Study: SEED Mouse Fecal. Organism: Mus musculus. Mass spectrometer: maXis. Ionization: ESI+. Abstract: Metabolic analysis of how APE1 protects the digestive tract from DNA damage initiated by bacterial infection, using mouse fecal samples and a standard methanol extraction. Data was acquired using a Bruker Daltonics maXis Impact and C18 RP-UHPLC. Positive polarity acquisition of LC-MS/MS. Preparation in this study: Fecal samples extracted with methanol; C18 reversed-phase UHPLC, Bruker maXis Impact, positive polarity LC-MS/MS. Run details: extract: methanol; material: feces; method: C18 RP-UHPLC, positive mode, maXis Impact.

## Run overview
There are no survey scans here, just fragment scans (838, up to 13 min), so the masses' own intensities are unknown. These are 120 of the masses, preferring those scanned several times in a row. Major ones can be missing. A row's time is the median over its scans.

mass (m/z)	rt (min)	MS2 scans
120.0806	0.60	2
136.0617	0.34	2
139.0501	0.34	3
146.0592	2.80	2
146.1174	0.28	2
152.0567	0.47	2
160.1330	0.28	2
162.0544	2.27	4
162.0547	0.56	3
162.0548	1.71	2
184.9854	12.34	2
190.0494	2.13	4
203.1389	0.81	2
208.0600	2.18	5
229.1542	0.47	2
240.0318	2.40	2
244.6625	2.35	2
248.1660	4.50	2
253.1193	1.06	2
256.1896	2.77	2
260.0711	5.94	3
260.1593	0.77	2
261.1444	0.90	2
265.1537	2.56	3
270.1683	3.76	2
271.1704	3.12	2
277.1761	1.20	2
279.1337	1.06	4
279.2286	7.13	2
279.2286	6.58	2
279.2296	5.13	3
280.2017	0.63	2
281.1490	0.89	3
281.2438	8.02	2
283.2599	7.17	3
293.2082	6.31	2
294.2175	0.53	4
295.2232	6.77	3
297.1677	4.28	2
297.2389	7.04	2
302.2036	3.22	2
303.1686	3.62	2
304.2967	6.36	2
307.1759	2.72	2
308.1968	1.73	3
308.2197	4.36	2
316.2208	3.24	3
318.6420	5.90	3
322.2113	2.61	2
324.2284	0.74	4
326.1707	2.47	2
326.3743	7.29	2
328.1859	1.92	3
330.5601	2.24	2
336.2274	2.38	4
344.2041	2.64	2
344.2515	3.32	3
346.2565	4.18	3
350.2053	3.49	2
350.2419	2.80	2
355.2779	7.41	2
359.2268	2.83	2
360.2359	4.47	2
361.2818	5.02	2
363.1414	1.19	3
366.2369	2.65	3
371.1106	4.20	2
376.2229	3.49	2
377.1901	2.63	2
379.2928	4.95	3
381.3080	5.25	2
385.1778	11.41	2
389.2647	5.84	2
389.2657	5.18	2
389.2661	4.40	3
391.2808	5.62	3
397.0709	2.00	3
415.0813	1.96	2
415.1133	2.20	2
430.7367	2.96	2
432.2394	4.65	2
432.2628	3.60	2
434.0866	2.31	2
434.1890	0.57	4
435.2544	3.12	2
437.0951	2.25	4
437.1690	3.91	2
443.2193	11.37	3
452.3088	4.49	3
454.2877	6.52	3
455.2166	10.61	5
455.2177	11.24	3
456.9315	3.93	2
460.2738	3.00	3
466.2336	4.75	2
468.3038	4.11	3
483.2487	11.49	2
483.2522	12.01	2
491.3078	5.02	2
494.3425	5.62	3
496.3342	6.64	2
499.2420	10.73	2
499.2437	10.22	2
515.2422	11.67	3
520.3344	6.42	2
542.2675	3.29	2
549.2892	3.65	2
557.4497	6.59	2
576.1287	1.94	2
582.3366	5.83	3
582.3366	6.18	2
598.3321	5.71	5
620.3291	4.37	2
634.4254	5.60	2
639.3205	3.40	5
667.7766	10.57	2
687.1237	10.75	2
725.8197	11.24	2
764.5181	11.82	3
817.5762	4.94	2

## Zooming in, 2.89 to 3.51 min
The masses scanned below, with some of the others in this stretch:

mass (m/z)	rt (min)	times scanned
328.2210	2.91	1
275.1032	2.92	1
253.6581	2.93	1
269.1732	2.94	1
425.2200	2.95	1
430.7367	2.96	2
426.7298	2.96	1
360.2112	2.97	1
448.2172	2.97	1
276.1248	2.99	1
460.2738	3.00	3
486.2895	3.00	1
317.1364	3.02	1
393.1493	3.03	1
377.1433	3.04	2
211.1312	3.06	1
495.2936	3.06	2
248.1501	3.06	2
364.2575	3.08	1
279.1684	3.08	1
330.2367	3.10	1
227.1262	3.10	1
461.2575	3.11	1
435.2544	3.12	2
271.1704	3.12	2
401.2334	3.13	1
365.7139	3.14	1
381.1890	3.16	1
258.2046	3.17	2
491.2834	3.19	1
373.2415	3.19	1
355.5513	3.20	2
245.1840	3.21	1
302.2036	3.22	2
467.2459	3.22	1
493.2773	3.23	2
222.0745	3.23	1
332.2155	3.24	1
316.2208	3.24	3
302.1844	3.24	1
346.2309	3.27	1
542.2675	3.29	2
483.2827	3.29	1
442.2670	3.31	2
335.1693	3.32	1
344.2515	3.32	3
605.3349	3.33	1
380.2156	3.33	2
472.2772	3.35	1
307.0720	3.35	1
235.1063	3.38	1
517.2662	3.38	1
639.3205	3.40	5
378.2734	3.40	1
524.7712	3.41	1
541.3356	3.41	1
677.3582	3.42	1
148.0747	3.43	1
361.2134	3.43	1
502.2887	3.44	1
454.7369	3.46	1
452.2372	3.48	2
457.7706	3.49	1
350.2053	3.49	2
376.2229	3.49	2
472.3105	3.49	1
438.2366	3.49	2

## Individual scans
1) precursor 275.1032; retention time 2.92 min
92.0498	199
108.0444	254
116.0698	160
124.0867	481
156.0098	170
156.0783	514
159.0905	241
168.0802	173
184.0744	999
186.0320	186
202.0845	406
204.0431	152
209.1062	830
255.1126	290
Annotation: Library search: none. Formula: undetermined. By mass alone: 116.0698 C5H10NO2+.

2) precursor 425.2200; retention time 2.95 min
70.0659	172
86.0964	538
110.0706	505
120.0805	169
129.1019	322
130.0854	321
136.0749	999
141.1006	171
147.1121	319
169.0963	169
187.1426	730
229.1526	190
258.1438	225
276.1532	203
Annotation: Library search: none. Formula: undetermined. By mass alone: 86.0964 C5H12N+, 70.0659 C4H8N+. Often a marker: 86.0964 (leucine or isoleucine immonium), 70.0659 (proline immonium); isomers are possible.

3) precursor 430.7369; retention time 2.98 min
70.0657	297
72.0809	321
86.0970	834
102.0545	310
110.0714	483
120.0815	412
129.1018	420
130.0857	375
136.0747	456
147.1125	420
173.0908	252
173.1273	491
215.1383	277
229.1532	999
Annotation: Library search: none. Formula: undetermined. By mass alone: 102.0545 C4H8NO2+, 86.0970 C5H12N+, 72.0809 C4H10N+, 70.0657 C4H8N+. Often a marker: 86.0970 (leucine or isoleucine immonium), 70.0657 (proline immonium); isomers are possible.

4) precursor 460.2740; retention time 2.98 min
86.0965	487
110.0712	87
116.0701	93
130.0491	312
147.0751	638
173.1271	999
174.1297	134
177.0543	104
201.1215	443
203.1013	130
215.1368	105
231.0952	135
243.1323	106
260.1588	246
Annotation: Ion C20H38N5O7+, likely [M+H]+ of C20H37N5O7; structure open. Confidence 0.90.
Fragment ions: 86.0965 = C5H12N+; 110.0712 = C5H8N3+; 116.0701 = C5H10NO2+; 130.0491 = C5H8NO3+; 147.0751 = C5H11N2O3+; 173.1271 = C8H17N2O2+; 177.0543 = C10H9O3+; 201.1215 = C9H17N2O3+; 203.1013 = C8H15N2O4+; 215.1368 = C10H19N2O3+; 231.0952 = C9H15N2O5+; 243.1323 = C11H19N2O4+; 260.1588 = C11H22N3O4+

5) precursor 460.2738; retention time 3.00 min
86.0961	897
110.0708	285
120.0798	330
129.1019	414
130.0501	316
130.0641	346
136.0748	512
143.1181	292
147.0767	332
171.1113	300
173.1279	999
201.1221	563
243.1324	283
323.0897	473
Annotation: Ion C20H38N5O7+, likely [M+H]+ of C20H37N5O7; structure open. Confidence 0.85.
Fragment ions: 86.0961 = C5H12N+; 110.0708 = C5H8N3+; 120.0798 = C8H10N+; 129.1019 = C6H13N2O+; 130.0501 = C5H8NO3+; 130.0641 = C9H8N+; 136.0748 = C8H10NO+; 143.1181 = C7H15N2O+; 147.0767 = C5H11N2O3+; 171.1113 = C8H15N2O2+; 173.1279 = C8H17N2O2+; 201.1221 = C9H17N2O3+; 243.1324 = C11H19N2O4+

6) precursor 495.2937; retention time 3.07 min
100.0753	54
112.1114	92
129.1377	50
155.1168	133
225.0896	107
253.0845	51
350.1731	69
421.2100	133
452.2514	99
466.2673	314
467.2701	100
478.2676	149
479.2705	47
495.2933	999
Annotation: Ion C28H39N4O4+, likely [M+H]+ of C28H38N4O4; structure open. Confidence 0.77. Likely class: Macrolactams.
Fragment ions: 100.0753 = C5H10NO+; 112.1114 = C7H14N+; 129.1377 = C7H17N2+; 155.1168 = C8H15N2O+; 225.0896 = C15H13O2+; 253.0845 = C16H13O3+; 350.1731 = C22H24NO3+ (C6H15N3O lost); 421.2100 = C25H29N2O4+ (C3H10N2 lost); 452.2514 = C26H34N3O4+ (C2H5N lost); 466.2673 = C27H36N3O4+ (CH3N lost); 478.2676 = C28H36N3O4+ (NH3 lost); 495.2933 = precursor
Structure candidates for C28H38N4O4 [M+H]+, most likely first: 0.17 O=C1CC2NCCCNCCCCN(CCCN1)C(=O)CCc1ccc(O)c(c1)Oc1ccc2cc1 (in silico); 0.83 something else

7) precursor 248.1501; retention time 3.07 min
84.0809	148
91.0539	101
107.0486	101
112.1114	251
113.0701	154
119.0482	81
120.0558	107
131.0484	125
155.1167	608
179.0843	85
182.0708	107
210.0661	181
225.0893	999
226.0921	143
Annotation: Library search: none. Formula: undetermined. By mass alone: 112.1114 C7H14N+, 84.0809 C5H10N+.

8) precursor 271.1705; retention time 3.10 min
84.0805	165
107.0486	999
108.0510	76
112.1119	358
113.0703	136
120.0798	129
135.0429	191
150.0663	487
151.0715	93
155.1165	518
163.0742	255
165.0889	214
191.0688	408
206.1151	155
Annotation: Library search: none. Formula: undetermined. By mass alone: 112.1119 C7H14N+, 84.0805 C5H10N+. Often a marker: 84.0805 (lysine or pipecolate immonium); isomers are possible.

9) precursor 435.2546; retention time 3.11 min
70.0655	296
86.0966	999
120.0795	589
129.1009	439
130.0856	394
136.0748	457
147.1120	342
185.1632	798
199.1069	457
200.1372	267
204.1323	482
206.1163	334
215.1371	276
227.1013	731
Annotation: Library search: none. Formula: undetermined. By mass alone: 86.0966 C5H12N+, 70.0655 C4H8N+. Often a marker: 86.0966 (leucine or isoleucine immonium), 70.0655 (proline immonium); isomers are possible.

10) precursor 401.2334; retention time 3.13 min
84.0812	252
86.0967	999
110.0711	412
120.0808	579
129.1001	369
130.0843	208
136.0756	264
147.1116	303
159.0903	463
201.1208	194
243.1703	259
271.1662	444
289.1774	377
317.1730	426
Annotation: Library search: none. Formula: undetermined. By mass alone: 86.0967 C5H12N+, 84.0812 C5H10N+. Often a marker: 86.0967 (leucine or isoleucine immonium), 84.0812 (lysine or pipecolate immonium); isomers are possible.

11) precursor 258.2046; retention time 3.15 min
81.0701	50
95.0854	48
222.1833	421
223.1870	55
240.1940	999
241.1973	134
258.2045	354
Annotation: Ion C14H28NO3+, likely [M+H]+ of C14H27NO3; structure open. Confidence 0.94.
Fragment ions: 81.0701 = C6H9+ (C8H19NO3 lost); 95.0854 = C7H11+ (C7H17NO3 lost); 222.1833 = C14H24NO+ (2 H2O lost); 240.1940 = C14H26NO2+ (H2O lost); 258.2045 = precursor
Structure candidates for C14H27NO3 [M+H]+, most likely first: 0.21 CC1NC(CCCCCCCC(=O)O)CCC1O; 0.79 something else

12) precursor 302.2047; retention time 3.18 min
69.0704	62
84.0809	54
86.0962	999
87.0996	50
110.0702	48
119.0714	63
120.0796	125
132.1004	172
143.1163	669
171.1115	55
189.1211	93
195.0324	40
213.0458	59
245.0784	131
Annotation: Best ion formula, uncertain: C14H28N3O4+. Confidence 0.88.
Fragment ions: 69.0704 = C5H9+; 84.0809 = C5H10N+; 86.0962 = C5H12N+; 110.0702 = C5H8N3+ (C9H20O4 lost); 120.0796 = C8H10N+; 132.1004 = C6H14NO2+ (C8H14N2O2 lost); 143.1163 = C7H15N2O+ (C7H13NO3 lost); 171.1115 = C8H15N2O2+ (C6H13NO2 lost); 189.1211 = C8H17N2O3+ (C6H11NO lost)

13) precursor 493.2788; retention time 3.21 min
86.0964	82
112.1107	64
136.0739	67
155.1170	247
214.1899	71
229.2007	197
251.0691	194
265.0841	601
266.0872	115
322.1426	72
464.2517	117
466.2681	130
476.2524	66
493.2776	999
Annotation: Ion C28H37N4O4+, likely [M+H]+ of C28H36N4O4; structure open. Confidence 0.91.
Fragment ions: 86.0964 = C5H12N+; 112.1107 = C7H14N+; 136.0739 = C8H10NO+; 155.1170 = C8H15N2O+; 214.1899 = C11H24N3O+; 229.2007 = C11H25N4O+; 251.0691 = C16H11O3+; 265.0841 = C17H13O3+; 322.1426 = C20H20NO3+ (C8H17N3O lost); 464.2517 = C27H34N3O4+ (CH3N lost); 466.2681 = C27H36N3O4+ (HCN lost); 476.2524 = C28H34N3O4+ (NH3 lost); 493.2776 = precursor
Structure candidates for C28H36N4O4 [M+H]+, most likely first: 0.27 O=C1C2c3cc(ccc3OC2c2ccc(O)cc2)C2CC(O)=NCCCN1CCCCNCCCN2; 0.15 O=C1CC2NCCCNCCCCN(CCCN1)C(=O)C=Cc1ccc(O)c(c1)Oc1ccc2cc1; 0.14 O=C1CC2NCCCNCCCCN(CCCN1)C(=O)C1c3c(cccc32)OC1c1ccc(O)cc1; 0.44 something else

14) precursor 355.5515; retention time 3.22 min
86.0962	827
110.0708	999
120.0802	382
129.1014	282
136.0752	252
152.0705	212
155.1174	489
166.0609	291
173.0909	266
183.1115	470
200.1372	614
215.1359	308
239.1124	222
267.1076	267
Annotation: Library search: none. Formula: undetermined. By mass alone: 86.0962 C5H12N+. Often a marker: 86.0962 (leucine or isoleucine immonium); isomers are possible.

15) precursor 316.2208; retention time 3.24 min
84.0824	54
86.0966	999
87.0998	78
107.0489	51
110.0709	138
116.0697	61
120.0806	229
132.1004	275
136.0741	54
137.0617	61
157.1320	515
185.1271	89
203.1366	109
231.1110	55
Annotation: Ion C15H30N3O4+, likely [M+H]+ of C15H29N3O4; structure open. Confidence 0.90.
Fragment ions: 86.0966 = C5H12N+; 107.0489 = C7H7O+; 110.0709 = C5H8N3+; 116.0697 = C5H10NO2+; 120.0806 = C8H10N+; 132.1004 = C6H14NO2+ (C9H16N2O2 lost); 136.0741 = C8H10NO+; 157.1320 = C8H17N2O+ (C7H13NO3 lost); 185.1271 = C9H17N2O2+ (C6H13NO2 lost); 203.1366 = C9H19N2O3+ (C6H11NO lost)
Structure candidates for C15H29N3O4 [M+H]+, most likely first: 0.13 Leu-Ala-Leu, CC(C)CC(N)C(=O)NC(C)C(=O)NC(CC(C)C)C(=O)O; 0.87 something else

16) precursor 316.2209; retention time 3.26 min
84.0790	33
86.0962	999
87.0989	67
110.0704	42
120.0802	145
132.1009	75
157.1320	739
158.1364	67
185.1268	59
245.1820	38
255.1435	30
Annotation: Ion C15H30N3O4+, likely [M+H]+ of C15H29N3O4; structure open. Confidence 0.96.
Fragment ions: 86.0962 = C5H12N+; 110.0704 = C5H8N3+; 120.0802 = C8H10N+; 132.1009 = C6H14NO2+ (C9H16N2O2 lost); 157.1320 = C8H17N2O+ (C7H13NO3 lost); 185.1268 = C9H17N2O2+ (C6H13NO2 lost)
Structure candidates for C15H29N3O4 [M+H]+, most likely first: 0.08 Ala-Ile-Ile, CCC(C)C(NC(=O)C(NC(=O)C(C)N)C(C)CC)C(=O)O; 0.06 Ala-Ile-Leu, CCC(C)C(NC(=O)C(C)N)C(=O)NC(CC(C)C)C(=O)O; 0.05 Ala-Leu-Ile, CCC(C)C(NC(=O)C(CC(C)C)NC(=O)C(C)N)C(=O)O; 0.03 Ala-Leu-Leu, CC(C)CC(NC(=O)C(CC(C)C)NC(=O)C(C)N)C(=O)O; 0.78 something else

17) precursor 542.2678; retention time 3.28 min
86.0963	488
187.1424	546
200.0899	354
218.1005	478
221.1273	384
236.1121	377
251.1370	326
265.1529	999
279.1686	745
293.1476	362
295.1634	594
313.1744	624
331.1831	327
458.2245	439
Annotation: Ion C25H40N3O10+, likely [M+H]+ of C25H39N3O10; structure open. Confidence 0.93. Likely class: Carboxylic acids and derivatives.
Fragment ions: 86.0963 = C5H12N+; 187.1424 = C9H19N2O2+; 200.0899 = C9H14NO4+; 218.1005 = C9H16NO5+; 221.1273 = C12H17N2O2+; 236.1121 = C9H18NO6+; 251.1370 = C13H19N2O3+; 265.1529 = C14H21N2O3+; 279.1686 = C15H23N2O3+; 293.1476 = C15H21N2O4+; 295.1634 = C15H23N2O4+; 331.1831 = C15H27N2O6+; 458.2245 = C24H32N3O6+
Structure candidates for C25H39N3O10 [M+H]+, most likely first: 0.18 CC(C)CC(NC(=O)C(NCC(=O)C(O)C(O)C(O)CO)C(C)O)C(=O)NC(Cc1ccccc1)C(=O)O (in silico); 0.03 CCC(C)C(NC(=O)C(NCC(=O)C(O)C(O)C(O)CO)C(C)O)C(=O)NC(Cc1ccccc1)C(=O)O (in silico); 0.79 something else

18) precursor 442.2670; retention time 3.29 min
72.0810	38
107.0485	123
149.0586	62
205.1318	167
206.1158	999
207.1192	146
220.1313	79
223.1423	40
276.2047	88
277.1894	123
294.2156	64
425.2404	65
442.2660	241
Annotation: Ion C25H36N3O4+, likely [M+H]+ of C25H35N3O4; structure open. Confidence 0.87. Likely class: Phenols.
Fragment ions: 107.0485 = C7H7O+; 149.0586 = C9H9O2+; 205.1318 = C12H17N2O+; 206.1158 = C12H16NO2+; 220.1313 = C13H18NO2+; 276.2047 = C16H26N3O+ (C9H10O3 lost); 277.1894 = C16H25N2O2+ (C9H11NO2 lost); 294.2156 = C16H28N3O2+ (C9H8O2 lost); 425.2404 = C25H33N2O4+ (NH3 lost); 442.2660 = precursor
Structure candidates for C25H35N3O4 [M+H]+, most likely first: 0.11 NCCCCN(CCCNC(=O)CCc1ccc(O)cc1)C(=O)CCc1ccc(O)cc1 (in silico); 0.05 O=C(CCc1ccc(O)cc1)NCCCCNCCCNC(=O)CCc1ccc(O)cc1 (in silico); 0.84 something else

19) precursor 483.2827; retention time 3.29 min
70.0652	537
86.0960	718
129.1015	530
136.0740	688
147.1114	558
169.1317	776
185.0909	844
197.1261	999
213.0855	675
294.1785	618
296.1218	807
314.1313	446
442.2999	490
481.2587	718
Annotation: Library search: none. Formula: undetermined. By mass alone: 86.0960 C5H12N+, 70.0652 C4H8N+. Often a marker: 86.0960 (leucine or isoleucine immonium), 70.0652 (proline immonium); isomers are possible.

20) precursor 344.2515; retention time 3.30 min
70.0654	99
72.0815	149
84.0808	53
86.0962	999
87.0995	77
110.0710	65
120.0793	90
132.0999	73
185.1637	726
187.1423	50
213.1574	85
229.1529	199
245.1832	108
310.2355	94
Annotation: Ion C17H34N3O4+, likely [M+H]+ of C17H33N3O4; structure open. Confidence 0.95.
Fragment ions: 70.0654 = C4H8N+; 72.0815 = C4H10N+; 84.0808 = C5H10N+; 86.0962 = C5H12N+; 110.0710 = C5H8N3+; 120.0793 = C8H10N+; 132.0999 = C6H14NO2+; 185.1637 = C10H21N2O+ (C7H13NO3 lost); 187.1423 = C9H19N2O2+ (C8H15NO2 lost); 213.1574 = C11H21N2O2+ (C6H13NO2 lost); 229.1529 = C11H21N2O3+ (C6H13NO lost); 245.1832 = C12H25N2O3+ (C5H9NO lost)

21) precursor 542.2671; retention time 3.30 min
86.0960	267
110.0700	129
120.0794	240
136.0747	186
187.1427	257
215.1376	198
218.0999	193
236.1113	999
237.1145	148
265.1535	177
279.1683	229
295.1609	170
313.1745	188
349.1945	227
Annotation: Ion C25H40N3O10+, likely [M+H]+ of C25H39N3O10; structure open. Confidence 0.88.
Fragment ions: 86.0960 = C5H12N+; 110.0700 = C5H8N3+; 120.0794 = C8H10N+; 136.0747 = C8H10NO+; 187.1427 = C9H19N2O2+; 215.1376 = C10H19N2O3+; 218.0999 = C9H16NO5+; 236.1113 = C9H18NO6+; 265.1535 = C14H21N2O3+; 279.1683 = C15H23N2O3+; 349.1945 = C15H29N2O7+ (C10H11NO3 lost)
Structure candidates for C25H39N3O10 [M+H]+, most likely first: 0.15 CC(C)CC(NC(=O)C(NCC(=O)C(O)C(O)C(O)CO)C(C)O)C(=O)NC(Cc1ccccc1)C(=O)O (in silico); 0.03 CCC(C)C(NC(=O)C(NCC(=O)C(O)C(O)C(O)CO)C(C)O)C(=O)NC(Cc1ccccc1)C(=O)O (in silico); 0.82 something else

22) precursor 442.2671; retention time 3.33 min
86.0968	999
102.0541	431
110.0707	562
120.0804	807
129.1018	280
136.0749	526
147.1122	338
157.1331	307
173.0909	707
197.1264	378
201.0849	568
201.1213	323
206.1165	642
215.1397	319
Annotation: Ion C25H36N3O4+, likely [M+H]+ of C25H35N3O4; structure open. Confidence 0.86. Likely class: Phenols. A better scan would help confirm this.
Fragment ions: 86.0968 = C5H12N+; 102.0541 = C4H8NO2+; 110.0707 = C5H8N3+; 120.0804 = C8H10N+; 129.1018 = C6H13N2O+; 136.0749 = C8H10NO+; 147.1122 = C6H15N2O2+; 157.1331 = C8H17N2O+; 173.0909 = C7H13N2O3+; 197.1264 = C10H17N2O2+; 201.0849 = C8H13N2O4+; 201.1213 = C9H17N2O3+; 206.1165 = C12H16NO2+
Structure candidates for C25H35N3O4 [M+H]+, most likely first: 0.13 NCCCCN(CCCNC(=O)CCc1ccc(O)cc1)C(=O)CCc1ccc(O)cc1 (in silico); 0.05 O=C(CCc1ccc(O)cc1)NCCCCNCCCNC(=O)CCc1ccc(O)cc1 (in silico); 0.82 something else

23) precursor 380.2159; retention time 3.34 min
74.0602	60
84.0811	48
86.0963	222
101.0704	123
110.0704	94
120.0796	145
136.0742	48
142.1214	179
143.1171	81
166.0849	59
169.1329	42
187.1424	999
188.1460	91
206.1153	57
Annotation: Ion C19H30N3O5+, likely [M+H]+ of C19H29N3O5; structure open. Confidence 0.96. Likely class: Polypeptides.
Fragment ions: 74.0602 = C3H8NO+; 84.0811 = C5H10N+; 86.0963 = C5H12N+; 101.0704 = C4H9N2O+; 110.0704 = C5H8N3+; 120.0796 = C8H10N+; 136.0742 = C8H10NO+; 142.1214 = C8H16NO+; 143.1171 = C7H15N2O+; 166.0849 = C9H12NO2+; 169.1329 = C9H17N2O+; 187.1424 = C9H19N2O2+ (C10H11NO3 lost); 206.1153 = C12H16NO2+ (C7H14N2O3 lost)
Structure candidates for C19H29N3O5 [M+H]+, most likely first: 0.44 Thr-Ile-Phe, CCC(C)C(NC(=O)C(N)C(C)O)C(=O)NC(Cc1ccccc1)C(=O)O; 0.07 Thr-Leu-Phe, CC(C)CC(NC(=O)C(N)C(C)O)C(=O)NC(Cc1ccccc1)C(=O)O; 0.49 something else

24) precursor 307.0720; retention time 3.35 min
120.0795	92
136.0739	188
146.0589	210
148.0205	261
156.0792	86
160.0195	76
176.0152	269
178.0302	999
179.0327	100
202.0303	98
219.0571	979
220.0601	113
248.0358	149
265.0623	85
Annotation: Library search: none. Formula candidates: C14H15N2O4S+, score 0.46. Neutral losses: C5H7NO3 to 178.0302.

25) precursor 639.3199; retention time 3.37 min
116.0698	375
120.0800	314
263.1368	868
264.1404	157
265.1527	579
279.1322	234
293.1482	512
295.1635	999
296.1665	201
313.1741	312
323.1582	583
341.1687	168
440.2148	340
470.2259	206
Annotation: Best ion formula, uncertain: C30H47N4O11+. Confidence 0.64.
Fragment ions: 116.0698 = C5H10NO2+; 120.0800 = C8H10N+; 263.1368 = C14H19N2O3+; 265.1527 = C14H21N2O3+; 279.1322 = C14H19N2O4+; 293.1482 = C15H21N2O4+; 295.1635 = C15H23N2O4+; 313.1741 = C15H25N2O5+; 323.1582 = C16H23N2O5+
Structure candidates for C30H46N4O11 [M+H]+, most likely first: 0.14 CC(C)CC(NC(=O)C(NCC(=O)C(O)C(O)C(O)CO)C(C)O)C(=O)NC(Cc1ccccc1)C(=O)N1CCCC1C(=O)O (in silico); 0.86 something else

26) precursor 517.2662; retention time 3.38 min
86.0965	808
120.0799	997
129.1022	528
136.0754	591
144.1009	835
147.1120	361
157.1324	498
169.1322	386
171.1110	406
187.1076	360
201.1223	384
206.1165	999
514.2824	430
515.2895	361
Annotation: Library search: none. Formula: undetermined. By mass alone: 86.0965 C5H12N+. Often a marker: 86.0965 (leucine or isoleucine immonium); isomers are possible.

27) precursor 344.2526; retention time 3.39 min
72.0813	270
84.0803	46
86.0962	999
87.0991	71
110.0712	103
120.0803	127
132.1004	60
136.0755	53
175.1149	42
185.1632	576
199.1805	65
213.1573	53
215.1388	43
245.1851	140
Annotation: Ion C17H34N3O4+, likely [M+H]+ of C17H33N3O4; structure open. Confidence 0.95. Likely class: Polypeptides.
Fragment ions: 72.0813 = C4H10N+; 84.0803 = C5H10N+; 86.0962 = C5H12N+; 110.0712 = C5H8N3+; 120.0803 = C8H10N+; 132.1004 = C6H14NO2+; 136.0755 = C8H10NO+; 185.1632 = C10H21N2O+ (C7H13NO3 lost); 199.1805 = C11H23N2O+ (C6H11NO3 lost); 213.1573 = C11H21N2O2+ (C6H13NO2 lost); 215.1388 = C10H19N2O3+ (C7H15NO lost); 245.1851 = C12H25N2O3+ (C5H9NO lost)
Structure candidates for C17H33N3O4 [M+H]+, most likely first: 0.06 Val-Ile-Ile, CCC(C)C(NC(=O)C(NC(=O)C(N)C(C)C)C(C)CC)C(=O)O; 0.04 Val-Ile-Leu, CCC(C)C(NC(=O)C(N)C(C)C)C(=O)NC(CC(C)C)C(=O)O; 0.03 Val-Leu-Ile, CCC(C)C(NC(=O)C(CC(C)C)NC(=O)C(N)C(C)C)C(=O)O; 0.87 something else

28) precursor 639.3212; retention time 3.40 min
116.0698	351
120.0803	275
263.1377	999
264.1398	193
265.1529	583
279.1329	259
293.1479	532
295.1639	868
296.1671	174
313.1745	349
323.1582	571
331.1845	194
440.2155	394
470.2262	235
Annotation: Best ion formula, uncertain: C30H47N4O11+. Confidence 0.64.
Fragment ions: 116.0698 = C5H10NO2+; 120.0803 = C8H10N+; 263.1377 = C14H19N2O3+; 265.1529 = C14H21N2O3+; 279.1329 = C14H19N2O4+; 293.1479 = C15H21N2O4+; 295.1639 = C15H23N2O4+; 323.1582 = C16H23N2O5+; 331.1845 = C15H27N2O6+
Structure candidates for C30H46N4O11 [M+H]+, most likely first: 0.14 CC(C)CC(NC(=O)C(NCC(=O)C(O)C(O)C(O)CO)C(C)O)C(=O)NC(Cc1ccccc1)C(=O)N1CCCC1C(=O)O (in silico); 0.86 something else

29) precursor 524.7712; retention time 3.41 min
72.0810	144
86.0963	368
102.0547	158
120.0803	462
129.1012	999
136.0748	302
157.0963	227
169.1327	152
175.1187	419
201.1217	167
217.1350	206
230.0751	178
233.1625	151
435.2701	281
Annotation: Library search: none. Formula: undetermined. By mass alone: 102.0547 C4H8NO2+, 86.0963 C5H12N+, 72.0810 C4H10N+. Often a marker: 86.0963 (leucine or isoleucine immonium); isomers are possible.

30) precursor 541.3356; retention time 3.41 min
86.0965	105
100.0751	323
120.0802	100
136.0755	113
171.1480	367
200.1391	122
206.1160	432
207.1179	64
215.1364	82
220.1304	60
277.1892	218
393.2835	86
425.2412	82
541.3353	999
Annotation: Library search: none. Formula candidates: C30H45N4O5+, score 0.24; C27H49N4O5S+, score 0.09. By mass alone: 86.0965 C5H12N+. Often a marker: 86.0965 (leucine or isoleucine immonium); isomers are possible.

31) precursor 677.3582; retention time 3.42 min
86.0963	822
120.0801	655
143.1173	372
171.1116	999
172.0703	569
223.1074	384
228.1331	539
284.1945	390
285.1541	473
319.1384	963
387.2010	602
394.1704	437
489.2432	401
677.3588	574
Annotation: Best ion formula, uncertain: C31H49N8O9+. Confidence 0.58.
Fragment ions: 86.0963 = C5H12N+; 120.0801 = C8H10N+; 143.1173 = C7H15N2O+; 171.1116 = C8H15N2O2+; 172.0703 = C6H10N3O3+; 223.1074 = C11H15N2O3+; 228.1331 = C10H18N3O3+; 677.3588 = precursor

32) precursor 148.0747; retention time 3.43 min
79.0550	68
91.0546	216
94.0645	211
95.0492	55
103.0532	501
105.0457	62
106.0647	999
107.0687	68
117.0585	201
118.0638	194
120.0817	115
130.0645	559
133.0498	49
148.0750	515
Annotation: Likely O=C1CCc2ccccc2N1 (C9H9NO, [M+H]+). Confidence 0.81. Likely class: Quinolines and derivatives.
Fragment ions: 79.0550 = C6H7+ (C3H3NO lost); 91.0546 = C7H7+ benzyl/tropylium; 94.0645 = C6H8N+ (C3H2O lost); 95.0492 = C6H7O+ (C3H3N lost); 103.0532 = C8H7+ (CH3NO lost); 106.0647 = C7H8N+ (C2H2O lost); 118.0638 = C8H8N+ (CH2O lost); 120.0817 = C8H10N+ (CO lost); 130.0645 = C9H8N+ (H2O lost); 148.0750 = precursor
Structure candidates for C9H9NO [M+H]+, most likely first: 0.81 O=C1CCc2ccccc2N1; 0.19 something else

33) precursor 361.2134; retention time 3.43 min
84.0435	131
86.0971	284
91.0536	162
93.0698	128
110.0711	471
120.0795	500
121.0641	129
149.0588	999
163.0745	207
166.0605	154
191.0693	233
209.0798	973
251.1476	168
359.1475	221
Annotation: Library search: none. Formula candidates: C17H33N2O4S+, score 0.15. By mass alone: 86.0971 C5H12N+. Often a marker: 86.0971 (leucine or isoleucine immonium); isomers are possible.

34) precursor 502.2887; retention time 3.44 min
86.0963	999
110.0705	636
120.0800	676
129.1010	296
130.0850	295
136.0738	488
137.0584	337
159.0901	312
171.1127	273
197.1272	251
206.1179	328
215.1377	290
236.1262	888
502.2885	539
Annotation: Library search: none. Formula: undetermined. By mass alone: 86.0963 C5H12N+. Often a marker: 86.0963 (leucine or isoleucine immonium); isomers are possible.

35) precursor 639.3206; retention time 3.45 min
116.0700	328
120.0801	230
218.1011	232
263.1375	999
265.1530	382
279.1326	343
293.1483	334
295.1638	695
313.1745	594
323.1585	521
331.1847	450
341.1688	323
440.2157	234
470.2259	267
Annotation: Ion C30H47N4O11+, likely [M+H]+ of C30H46N4O11; structure open. Confidence 0.89. Likely class: Carboxylic acids and derivatives. A better scan would help confirm this.
Fragment ions: 116.0700 = C5H10NO2+; 120.0801 = C8H10N+; 218.1011 = C9H16NO5+; 263.1375 = C14H19N2O3+; 265.1530 = C14H21N2O3+; 279.1326 = C14H19N2O4+; 293.1483 = C15H21N2O4+; 295.1638 = C15H23N2O4+
Structure candidates for C30H46N4O11 [M+H]+, most likely first: 0.15 CC(C)CC(NC(=O)C(NCC(=O)C(O)C(O)C(O)CO)C(C)O)C(=O)NC(Cc1ccccc1)C(=O)N1CCCC1C(=O)O (in silico); 0.85 something else

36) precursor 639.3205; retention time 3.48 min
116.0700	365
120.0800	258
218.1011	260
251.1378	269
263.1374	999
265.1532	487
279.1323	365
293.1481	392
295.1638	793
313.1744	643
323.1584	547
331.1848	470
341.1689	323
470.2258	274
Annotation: Ion C30H47N4O11+, likely [M+H]+ of C30H46N4O11; structure open. Confidence 0.89. Likely class: Carboxylic acids and derivatives. A better scan would help confirm this.
Fragment ions: 116.0700 = C5H10NO2+; 120.0800 = C8H10N+; 218.1011 = C9H16NO5+; 251.1378 = C13H19N2O3+; 263.1374 = C14H19N2O3+; 265.1532 = C14H21N2O3+; 279.1323 = C14H19N2O4+; 293.1481 = C15H21N2O4+; 295.1638 = C15H23N2O4+; 323.1584 = C16H23N2O5+
Structure candidates for C30H46N4O11 [M+H]+, most likely first: 0.15 CC(C)CC(NC(=O)C(NCC(=O)C(O)C(O)C(O)CO)C(C)O)C(=O)NC(Cc1ccccc1)C(=O)N1CCCC1C(=O)O (in silico); 0.85 something else

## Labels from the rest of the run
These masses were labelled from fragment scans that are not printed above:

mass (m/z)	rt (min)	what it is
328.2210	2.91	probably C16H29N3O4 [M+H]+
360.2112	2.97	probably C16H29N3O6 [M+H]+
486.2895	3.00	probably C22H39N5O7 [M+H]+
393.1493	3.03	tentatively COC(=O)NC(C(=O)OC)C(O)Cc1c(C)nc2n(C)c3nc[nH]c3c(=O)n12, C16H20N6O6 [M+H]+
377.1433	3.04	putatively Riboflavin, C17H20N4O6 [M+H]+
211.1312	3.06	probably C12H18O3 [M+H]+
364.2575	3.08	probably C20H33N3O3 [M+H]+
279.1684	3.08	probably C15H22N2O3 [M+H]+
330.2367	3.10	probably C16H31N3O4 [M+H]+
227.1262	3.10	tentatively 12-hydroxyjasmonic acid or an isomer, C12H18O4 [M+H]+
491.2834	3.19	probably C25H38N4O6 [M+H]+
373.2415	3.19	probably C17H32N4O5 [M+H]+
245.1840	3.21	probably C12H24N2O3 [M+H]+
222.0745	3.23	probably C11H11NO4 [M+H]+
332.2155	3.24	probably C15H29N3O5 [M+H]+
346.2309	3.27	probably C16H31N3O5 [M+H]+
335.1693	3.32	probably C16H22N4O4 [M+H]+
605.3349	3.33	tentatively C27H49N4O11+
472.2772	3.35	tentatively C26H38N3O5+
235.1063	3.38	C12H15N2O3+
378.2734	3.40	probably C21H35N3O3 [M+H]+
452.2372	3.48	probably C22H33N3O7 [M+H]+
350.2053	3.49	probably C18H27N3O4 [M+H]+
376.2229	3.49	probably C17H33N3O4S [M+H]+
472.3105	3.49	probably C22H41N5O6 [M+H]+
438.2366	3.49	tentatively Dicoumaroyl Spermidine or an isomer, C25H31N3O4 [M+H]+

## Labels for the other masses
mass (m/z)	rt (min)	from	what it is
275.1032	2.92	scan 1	unlabelled
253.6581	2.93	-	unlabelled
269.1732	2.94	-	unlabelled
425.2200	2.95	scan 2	unlabelled
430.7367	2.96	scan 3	unlabelled
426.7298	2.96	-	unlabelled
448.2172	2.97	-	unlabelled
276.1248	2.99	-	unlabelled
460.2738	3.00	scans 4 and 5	probably C20H37N5O7 [M+H]+
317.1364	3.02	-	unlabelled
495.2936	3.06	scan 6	probably C28H38N4O4 [M+H]+
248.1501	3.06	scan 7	unlabelled
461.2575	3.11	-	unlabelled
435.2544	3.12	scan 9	unlabelled
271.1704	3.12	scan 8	unlabelled
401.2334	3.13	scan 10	unlabelled
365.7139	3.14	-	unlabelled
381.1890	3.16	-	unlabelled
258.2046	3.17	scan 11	probably C14H27NO3 [M+H]+
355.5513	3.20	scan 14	unlabelled
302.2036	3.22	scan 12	tentatively C14H28N3O4+
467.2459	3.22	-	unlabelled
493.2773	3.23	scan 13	probably C28H36N4O4 [M+H]+
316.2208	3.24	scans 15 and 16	probably C15H29N3O4 [M+H]+
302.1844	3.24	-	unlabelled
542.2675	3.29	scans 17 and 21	probably C25H39N3O10 [M+H]+
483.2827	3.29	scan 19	unlabelled
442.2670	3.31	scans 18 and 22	probably C25H35N3O4 [M+H]+
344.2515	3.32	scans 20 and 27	probably C17H33N3O4 [M+H]+
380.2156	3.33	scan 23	probably C19H29N3O5 [M+H]+
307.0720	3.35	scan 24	unlabelled
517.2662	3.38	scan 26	unlabelled
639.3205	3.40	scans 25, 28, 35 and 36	probably C30H46N4O11 [M+H]+
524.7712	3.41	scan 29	unlabelled
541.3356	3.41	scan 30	unlabelled
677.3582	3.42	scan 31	tentatively C31H49N8O9+
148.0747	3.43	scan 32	likely O=C1CCc2ccccc2N1, C9H9NO [M+H]+
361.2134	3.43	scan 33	unlabelled
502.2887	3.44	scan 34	unlabelled
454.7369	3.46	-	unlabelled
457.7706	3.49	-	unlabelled